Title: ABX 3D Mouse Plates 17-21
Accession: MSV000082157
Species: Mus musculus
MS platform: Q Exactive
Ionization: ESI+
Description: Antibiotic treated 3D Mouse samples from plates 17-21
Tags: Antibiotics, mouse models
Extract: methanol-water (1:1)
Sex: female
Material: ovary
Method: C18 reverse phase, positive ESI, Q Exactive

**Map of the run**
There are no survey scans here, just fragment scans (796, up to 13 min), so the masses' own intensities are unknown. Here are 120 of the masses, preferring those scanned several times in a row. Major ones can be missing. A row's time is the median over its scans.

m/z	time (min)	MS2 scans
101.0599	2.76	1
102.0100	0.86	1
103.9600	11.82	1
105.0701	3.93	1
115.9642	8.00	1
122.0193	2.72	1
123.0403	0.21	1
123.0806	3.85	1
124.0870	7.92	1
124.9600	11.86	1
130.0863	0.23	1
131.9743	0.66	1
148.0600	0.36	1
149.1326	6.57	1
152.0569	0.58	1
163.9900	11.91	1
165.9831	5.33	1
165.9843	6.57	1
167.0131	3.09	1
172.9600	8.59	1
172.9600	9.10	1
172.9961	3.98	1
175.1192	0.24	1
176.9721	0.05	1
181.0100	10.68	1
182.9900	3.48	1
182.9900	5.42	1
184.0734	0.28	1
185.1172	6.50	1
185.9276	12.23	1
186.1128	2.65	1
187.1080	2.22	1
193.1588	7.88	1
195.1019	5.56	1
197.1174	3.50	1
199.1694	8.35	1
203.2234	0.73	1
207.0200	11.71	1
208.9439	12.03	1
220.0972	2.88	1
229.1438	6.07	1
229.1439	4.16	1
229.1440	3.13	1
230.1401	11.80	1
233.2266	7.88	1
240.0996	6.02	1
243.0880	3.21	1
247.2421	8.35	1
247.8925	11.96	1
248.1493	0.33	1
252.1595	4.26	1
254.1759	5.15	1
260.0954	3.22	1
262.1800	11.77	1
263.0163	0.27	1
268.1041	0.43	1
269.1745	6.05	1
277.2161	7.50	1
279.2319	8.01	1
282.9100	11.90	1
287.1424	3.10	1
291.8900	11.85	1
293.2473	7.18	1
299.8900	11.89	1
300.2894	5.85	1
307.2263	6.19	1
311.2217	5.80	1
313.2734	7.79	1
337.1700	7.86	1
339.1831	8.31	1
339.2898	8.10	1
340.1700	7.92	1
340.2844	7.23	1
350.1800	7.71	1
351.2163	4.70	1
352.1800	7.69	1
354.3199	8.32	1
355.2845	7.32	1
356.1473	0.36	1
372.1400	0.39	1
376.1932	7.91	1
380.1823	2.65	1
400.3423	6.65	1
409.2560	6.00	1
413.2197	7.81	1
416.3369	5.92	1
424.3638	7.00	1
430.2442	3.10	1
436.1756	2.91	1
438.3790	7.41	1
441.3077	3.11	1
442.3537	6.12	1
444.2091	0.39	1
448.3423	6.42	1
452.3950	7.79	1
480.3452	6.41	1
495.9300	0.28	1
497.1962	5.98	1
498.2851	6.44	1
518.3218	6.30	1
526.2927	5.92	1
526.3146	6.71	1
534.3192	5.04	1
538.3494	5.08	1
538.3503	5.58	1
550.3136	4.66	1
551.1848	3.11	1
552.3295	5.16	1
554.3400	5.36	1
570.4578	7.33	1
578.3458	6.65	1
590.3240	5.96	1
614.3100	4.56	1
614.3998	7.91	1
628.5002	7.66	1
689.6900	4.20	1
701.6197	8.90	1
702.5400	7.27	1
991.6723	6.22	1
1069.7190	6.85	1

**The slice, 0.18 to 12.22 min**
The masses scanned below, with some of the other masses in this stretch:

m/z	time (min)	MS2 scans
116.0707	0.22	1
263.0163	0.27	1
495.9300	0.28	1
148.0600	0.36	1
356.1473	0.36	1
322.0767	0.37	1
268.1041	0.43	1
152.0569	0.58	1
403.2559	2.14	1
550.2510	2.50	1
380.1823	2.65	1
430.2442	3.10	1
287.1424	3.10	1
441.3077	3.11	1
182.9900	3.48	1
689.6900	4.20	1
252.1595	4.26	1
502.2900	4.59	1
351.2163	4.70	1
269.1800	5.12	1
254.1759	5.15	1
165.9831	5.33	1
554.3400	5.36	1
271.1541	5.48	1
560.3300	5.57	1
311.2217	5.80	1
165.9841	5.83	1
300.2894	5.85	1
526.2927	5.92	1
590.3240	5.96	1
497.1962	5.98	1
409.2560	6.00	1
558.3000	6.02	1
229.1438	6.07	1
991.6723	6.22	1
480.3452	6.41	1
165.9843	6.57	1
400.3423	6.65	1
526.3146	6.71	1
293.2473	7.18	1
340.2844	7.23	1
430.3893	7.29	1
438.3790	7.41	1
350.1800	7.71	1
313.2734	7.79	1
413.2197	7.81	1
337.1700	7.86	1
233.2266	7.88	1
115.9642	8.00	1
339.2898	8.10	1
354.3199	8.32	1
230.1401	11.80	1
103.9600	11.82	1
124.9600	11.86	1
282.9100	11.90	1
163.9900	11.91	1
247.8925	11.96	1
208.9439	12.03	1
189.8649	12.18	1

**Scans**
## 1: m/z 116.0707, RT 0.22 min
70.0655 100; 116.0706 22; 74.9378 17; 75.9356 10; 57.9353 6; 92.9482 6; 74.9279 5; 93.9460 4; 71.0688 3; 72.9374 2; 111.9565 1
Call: The ion is C5H10NO2+. (p = 0.99). Class: Carboxylic acids and derivatives. May be an in-source fragment.
Annotated peaks: 70.0655 = C4H8N+ (loss of CH2O2) | 116.0706 = precursor

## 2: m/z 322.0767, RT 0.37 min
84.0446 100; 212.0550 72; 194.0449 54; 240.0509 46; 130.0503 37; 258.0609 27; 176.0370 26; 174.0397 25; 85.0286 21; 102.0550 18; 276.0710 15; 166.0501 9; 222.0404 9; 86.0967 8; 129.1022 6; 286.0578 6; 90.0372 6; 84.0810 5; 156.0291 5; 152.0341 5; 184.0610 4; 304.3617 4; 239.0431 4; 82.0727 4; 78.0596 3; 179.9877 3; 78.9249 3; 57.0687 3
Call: Likely formula C11H15NO10 ([M+H]+, ion C11H16NO10+). (p = 0.97). Class: Carboxylic acids and derivatives.
Annotated peaks: 84.0446 = C4H6NO+ | 84.0810 = C5H10N+ | 85.0286 = C4H5O2+ | 86.0967 = C5H12N+ | 102.0550 = C4H8NO2+ | 130.0503 = C5H8NO3+ | 152.0341 = C7H6NO3+ | 156.0291 = C6H6NO4+ | 166.0501 = C8H8NO3+ | 174.0397 = C6H8NO5+ | 184.0610 = C8H10NO4+ | 194.0449 = C9H8NO4+ | 212.0550 = C9H10NO5+ | 222.0404 = C10H8NO5+ | 240.0509 = C10H10NO6+ | 258.0609 = C10H12NO7+ (loss of CH2O2 + H2O) | 276.0710 = C10H14NO8+ (loss of CH2O2)

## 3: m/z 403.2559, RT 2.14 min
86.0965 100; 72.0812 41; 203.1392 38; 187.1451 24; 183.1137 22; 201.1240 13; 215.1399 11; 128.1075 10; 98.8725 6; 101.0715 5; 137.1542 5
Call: Likely formula C18H34N4O6 ([M+H]+, ion C18H35N4O6+). (p = 0.98).
Annotated peaks: 72.0812 = C4H10N+ | 86.0965 = C5H12N+ | 101.0715 = C4H9N2O+ | 128.1075 = C7H14NO+ | 183.1137 = C9H15N2O2+ | 187.1451 = C9H19N2O2+ | 201.1240 = C9H17N2O3+ | 203.1392 = C9H19N2O3+ | 215.1399 = C10H19N2O3+

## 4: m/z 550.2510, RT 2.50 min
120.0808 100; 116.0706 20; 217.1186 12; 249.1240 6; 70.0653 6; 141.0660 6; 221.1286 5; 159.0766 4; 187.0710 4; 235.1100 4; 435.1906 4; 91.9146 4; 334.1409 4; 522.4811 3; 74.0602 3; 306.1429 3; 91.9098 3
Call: Likely formula C25H35N5O9 ([M+H]+, ion C25H36N5O9+). (p = 0.99).
Annotated peaks: 70.0653 = C4H8N+ | 116.0706 = C5H10NO2+ | 120.0808 = C8H10N+ | 141.0660 = C6H9N2O2+ | 159.0766 = C6H11N2O3+ | 187.0710 = C7H11N2O4+ | 217.1186 = C9H17N2O4+ | 221.1286 = C12H17N2O2+ | 249.1240 = C13H17N2O3+

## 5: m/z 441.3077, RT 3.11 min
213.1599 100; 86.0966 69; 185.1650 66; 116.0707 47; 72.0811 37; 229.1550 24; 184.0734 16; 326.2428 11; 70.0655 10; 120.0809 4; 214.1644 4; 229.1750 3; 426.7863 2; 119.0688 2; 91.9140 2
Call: Likely formula C22H40N4O5 ([M+H]+, ion C22H41N4O5+). (p = 0.99).
Annotated peaks: 70.0655 = C4H8N+ | 72.0811 = C4H10N+ | 86.0966 = C5H12N+ | 116.0707 = C5H10NO2+ | 185.1650 = C10H21N2O+ | 213.1599 = C11H21N2O2+ | 229.1550 = C11H21N2O3+ | 326.2428 = C17H32N3O3+

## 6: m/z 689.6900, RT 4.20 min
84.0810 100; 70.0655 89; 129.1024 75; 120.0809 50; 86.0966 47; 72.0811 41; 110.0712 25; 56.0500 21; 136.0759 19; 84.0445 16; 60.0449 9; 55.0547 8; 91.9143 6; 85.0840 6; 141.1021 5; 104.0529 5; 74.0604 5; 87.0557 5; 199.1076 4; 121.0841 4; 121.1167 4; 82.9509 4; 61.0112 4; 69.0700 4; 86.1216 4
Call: Fragments with one fitting formula: 141.1021 C7H13N2O+, 136.0759 C8H10NO+, 129.1024 C6H13N2O+, 120.0809 C8H10N+, 110.0712 C5H8N3+, 86.0966 C5H12N+, 84.0810 C5H10N+, 84.0445 C4H6NO+, 72.0811 C4H10N+, 70.0655 C4H8N+, 60.0449 C2H6NO+, 56.0500 C3H6N+, 55.0547 C4H7+. Formula candidates: C45H89N2O2+, score 0.18.

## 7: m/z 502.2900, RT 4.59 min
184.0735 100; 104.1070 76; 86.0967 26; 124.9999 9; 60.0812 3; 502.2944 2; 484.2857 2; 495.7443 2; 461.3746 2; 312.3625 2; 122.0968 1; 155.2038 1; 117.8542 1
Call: Ion formula probably C25H45NO7P+. (p = 0.55).
Annotated peaks: 86.0967 = C5H12N+ | 104.1070 = C5H14NO+ | 124.9999 = C2H6O4P+ | 184.0735 = C5H15NO4P+ | 502.2944 = precursor

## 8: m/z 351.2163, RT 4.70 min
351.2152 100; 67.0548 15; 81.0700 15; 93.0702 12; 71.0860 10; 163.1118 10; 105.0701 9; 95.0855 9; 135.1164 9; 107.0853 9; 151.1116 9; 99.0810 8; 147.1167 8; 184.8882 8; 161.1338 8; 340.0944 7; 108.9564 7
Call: The ion is C20H31O5+. (p = 0.92).
Annotated peaks: 67.0548 = C5H7+ | 71.0860 = C5H11+ | 81.0700 = C6H9+ | 93.0702 = C7H9+ | 95.0855 = C7H11+ | 99.0810 = C6H11O+ | 105.0701 = C8H9+ | 107.0853 = C8H11+ | 135.1164 = C10H15+ | 147.1167 = C11H15+ | 151.1116 = C10H15O+ | 163.1118 = C11H15O+ | 351.2152 = precursor

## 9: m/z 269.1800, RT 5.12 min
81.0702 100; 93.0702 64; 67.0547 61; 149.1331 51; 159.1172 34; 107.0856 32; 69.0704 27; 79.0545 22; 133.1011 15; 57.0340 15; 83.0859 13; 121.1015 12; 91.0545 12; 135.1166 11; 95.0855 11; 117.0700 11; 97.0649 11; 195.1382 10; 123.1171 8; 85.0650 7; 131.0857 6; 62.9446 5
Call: Fragments with one fitting formula: 149.1331 C11H17+, 123.1171 C9H15+, 121.1015 C9H13+, 93.0702 C7H9+, 91.0545 C7H7+, 83.0859 C6H11+, 81.0702 C6H9+, 79.0545 C6H7+, 69.0704 C5H9+, 67.0547 C5H7+, 57.0340 C3H5O+.

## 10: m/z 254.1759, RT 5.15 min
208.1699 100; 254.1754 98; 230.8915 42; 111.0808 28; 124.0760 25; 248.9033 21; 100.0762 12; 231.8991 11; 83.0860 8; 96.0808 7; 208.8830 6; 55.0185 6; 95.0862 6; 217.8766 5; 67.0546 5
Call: The ion is C14H24NO3+. (p = 0.99).
Annotated peaks: 55.0185 = C3H3O+ | 67.0546 = C5H7+ | 83.0860 = C6H11+ | 95.0862 = C7H11+ | 96.0808 = C6H10N+ | 100.0762 = C5H10NO+ | 111.0808 = C7H11O+ | 124.0760 = C7H10NO+ | 208.1699 = C13H22NO+ (loss of CH2O2) | 254.1754 = precursor

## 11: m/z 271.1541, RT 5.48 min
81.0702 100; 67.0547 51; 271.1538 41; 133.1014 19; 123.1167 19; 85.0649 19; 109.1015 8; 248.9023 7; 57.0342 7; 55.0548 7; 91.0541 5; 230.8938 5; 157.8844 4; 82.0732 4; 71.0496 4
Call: Ion formula probably C14H23O5+. (p = 0.74).
Annotated peaks: 55.0548 = C4H7+ | 57.0342 = C3H5O+ | 67.0547 = C5H7+ | 71.0496 = C4H7O+ | 81.0702 = C6H9+ | 85.0649 = C5H9O+ | 91.0541 = C7H7+ | 109.1015 = C8H13+ | 123.1167 = C9H15+ | 133.1014 = C10H13+ | 271.1538 = precursor

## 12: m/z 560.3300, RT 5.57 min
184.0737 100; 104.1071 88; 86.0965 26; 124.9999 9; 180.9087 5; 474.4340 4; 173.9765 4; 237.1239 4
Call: The ion is C26H52NNaO8P+. Another ion of the same compound would help confirm this. (p = 0.94).
Annotated peaks: 86.0965 = C5H12N+ | 104.1071 = C5H14NO+

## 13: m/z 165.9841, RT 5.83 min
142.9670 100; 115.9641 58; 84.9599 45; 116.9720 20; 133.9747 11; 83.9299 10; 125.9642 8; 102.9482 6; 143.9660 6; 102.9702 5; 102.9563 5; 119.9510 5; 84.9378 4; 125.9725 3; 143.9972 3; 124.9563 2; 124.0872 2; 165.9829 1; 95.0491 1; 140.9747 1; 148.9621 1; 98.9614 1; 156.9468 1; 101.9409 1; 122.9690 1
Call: Reads as inorganic or metal-containing ion. (p = 0.80)

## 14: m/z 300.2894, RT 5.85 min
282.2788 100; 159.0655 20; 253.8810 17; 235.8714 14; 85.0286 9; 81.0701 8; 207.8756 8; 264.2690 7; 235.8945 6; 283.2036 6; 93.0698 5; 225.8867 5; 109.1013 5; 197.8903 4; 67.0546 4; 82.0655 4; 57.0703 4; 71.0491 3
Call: Likely formula C18H37NO2 ([M+H]+, ion C18H38NO2+). (p = 0.92).
Annotated peaks: 67.0546 = C5H7+ | 81.0701 = C6H9+ | 82.0655 = C5H8N+ | 85.0286 = C4H5O2+ | 93.0698 = C7H9+ | 109.1013 = C8H13+ | 264.2690 = C18H34N+ (loss of 2 H2O) | 282.2788 = C18H36NO+ (loss of H2O)

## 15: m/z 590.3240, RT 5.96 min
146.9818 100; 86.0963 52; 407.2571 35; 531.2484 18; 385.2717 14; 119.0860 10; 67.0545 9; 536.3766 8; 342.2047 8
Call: A weak lead: LPC 22:6, C30H50NO7P, [M+Na]+. (p = 0.58).
Annotated peaks: 67.0545 = C5H7+ | 86.0963 = C5H12N+ | 119.0860 = C9H11+ | 146.9818 = C2H5NaO4P+ | 531.2484 = C27H41NaO7P+ (loss of C3H9N)

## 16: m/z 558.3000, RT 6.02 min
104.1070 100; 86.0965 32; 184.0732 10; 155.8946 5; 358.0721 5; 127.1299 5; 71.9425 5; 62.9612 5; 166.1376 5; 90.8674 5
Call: Fragments with one fitting formula: 104.1070 C5H14NO+, 86.0965 C5H12N+.

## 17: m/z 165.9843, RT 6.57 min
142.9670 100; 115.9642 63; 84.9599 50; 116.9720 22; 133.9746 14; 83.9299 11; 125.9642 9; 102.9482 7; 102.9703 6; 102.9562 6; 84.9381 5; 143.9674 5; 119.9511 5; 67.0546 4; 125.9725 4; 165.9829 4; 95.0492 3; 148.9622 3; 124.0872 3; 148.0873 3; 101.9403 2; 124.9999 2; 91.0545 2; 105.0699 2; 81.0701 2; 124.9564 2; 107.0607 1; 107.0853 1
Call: Reads as inorganic or metal-containing ion. (p = 0.80)

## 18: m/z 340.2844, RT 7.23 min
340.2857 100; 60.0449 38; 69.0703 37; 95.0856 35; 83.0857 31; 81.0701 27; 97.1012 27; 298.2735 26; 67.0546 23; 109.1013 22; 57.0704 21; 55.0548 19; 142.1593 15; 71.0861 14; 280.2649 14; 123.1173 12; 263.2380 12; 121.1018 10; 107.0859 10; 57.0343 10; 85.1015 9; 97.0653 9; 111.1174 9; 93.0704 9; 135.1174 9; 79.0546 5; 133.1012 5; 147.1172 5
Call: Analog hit: MG 18:1 | [M+H-H2O]+ | delta +0.9952 | +N -CH. 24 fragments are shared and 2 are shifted. Ion formula C20H38NO3+. Treat the relationship as a lead only.
Annotated peaks: 55.0548 = C4H7+ | 57.0343 = C3H5O+ | 57.0704 = C4H9+ | 67.0546 = C5H7+ | 69.0703 = C5H9+ | 71.0861 = C5H11+ | 79.0546 = C6H7+ | 81.0701 = C6H9+ | 83.0857 = C6H11+ | 85.1015 = C6H13+ | 93.0704 = C7H9+ | 95.0856 = C7H11+ | 97.0653 = C6H9O+ | 97.1012 = C7H13+ | 107.0859 = C8H11+ | 109.1013 = C8H13+ | 111.1174 = C8H15+ | 121.1018 = C9H13+ | 123.1173 = C9H15+ | 133.1012 = C10H13+ | 135.1174 = C10H15+ | 340.2857 = precursor

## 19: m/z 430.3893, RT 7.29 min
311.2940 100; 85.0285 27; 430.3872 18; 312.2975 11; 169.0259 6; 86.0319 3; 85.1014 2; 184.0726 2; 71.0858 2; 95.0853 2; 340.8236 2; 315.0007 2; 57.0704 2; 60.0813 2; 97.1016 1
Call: Ion formula probably C25H52NO4+. (p = 0.87).
Annotated peaks: 85.0285 = C4H5O2+ | 311.2940 = C20H39O2+ | 430.3872 = precursor

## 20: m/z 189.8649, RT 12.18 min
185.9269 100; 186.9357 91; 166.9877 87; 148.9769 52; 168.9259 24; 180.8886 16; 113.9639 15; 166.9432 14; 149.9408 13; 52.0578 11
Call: Reads as inorganic or metal-containing ion. (p = 0.80)

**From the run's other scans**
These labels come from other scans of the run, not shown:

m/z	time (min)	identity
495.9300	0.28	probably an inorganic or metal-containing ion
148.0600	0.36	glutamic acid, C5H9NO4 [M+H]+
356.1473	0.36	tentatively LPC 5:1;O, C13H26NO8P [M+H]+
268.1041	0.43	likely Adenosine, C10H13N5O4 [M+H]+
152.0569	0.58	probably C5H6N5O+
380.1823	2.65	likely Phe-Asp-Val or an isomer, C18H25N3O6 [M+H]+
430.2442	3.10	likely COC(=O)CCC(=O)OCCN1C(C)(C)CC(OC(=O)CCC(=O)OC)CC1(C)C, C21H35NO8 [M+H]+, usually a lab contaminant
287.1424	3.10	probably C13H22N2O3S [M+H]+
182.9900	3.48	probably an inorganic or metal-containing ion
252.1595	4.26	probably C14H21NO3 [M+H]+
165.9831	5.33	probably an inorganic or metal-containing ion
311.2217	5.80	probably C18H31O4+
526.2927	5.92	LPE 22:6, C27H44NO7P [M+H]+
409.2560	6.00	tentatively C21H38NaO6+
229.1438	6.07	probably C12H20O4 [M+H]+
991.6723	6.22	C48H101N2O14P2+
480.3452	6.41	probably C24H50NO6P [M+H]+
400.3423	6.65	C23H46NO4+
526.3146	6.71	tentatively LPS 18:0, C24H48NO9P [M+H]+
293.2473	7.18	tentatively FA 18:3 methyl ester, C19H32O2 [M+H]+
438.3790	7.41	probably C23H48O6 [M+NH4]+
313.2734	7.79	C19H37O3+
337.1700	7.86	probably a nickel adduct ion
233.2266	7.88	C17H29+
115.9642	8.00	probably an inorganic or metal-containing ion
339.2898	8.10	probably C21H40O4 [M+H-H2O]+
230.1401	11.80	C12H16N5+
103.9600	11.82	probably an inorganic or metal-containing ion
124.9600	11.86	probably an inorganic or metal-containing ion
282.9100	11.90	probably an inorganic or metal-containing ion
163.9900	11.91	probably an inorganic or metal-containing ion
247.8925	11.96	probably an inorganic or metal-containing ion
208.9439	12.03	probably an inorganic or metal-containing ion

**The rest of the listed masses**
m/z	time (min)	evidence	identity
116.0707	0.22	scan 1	C5H10NO2+
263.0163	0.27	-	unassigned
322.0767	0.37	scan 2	probably C11H15NO10 [M+H]+
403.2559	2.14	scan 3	probably C18H34N4O6 [M+H]+
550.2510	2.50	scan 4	probably C25H35N5O9 [M+H]+
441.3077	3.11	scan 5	probably C22H40N4O5 [M+H]+
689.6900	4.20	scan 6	unassigned
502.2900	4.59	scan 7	tentatively C25H45NO7P+
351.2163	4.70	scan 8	C20H31O5+
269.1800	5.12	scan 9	unassigned
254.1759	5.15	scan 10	C14H24NO3+
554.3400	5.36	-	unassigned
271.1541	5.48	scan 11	tentatively C14H23O5+
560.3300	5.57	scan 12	probably C26H52NNaO8P+
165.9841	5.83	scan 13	probably an inorganic or metal-containing ion
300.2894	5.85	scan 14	probably C18H37NO2 [M+H]+
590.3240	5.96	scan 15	tentatively LPC 22:6, C30H50NO7P [M+Na]+
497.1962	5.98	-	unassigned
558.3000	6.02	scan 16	unassigned
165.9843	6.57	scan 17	probably an inorganic or metal-containing ion
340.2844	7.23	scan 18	C20H38NO3+
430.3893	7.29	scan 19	tentatively C25H52NO4+
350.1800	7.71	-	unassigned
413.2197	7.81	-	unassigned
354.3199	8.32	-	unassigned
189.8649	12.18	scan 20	probably an inorganic or metal-containing ion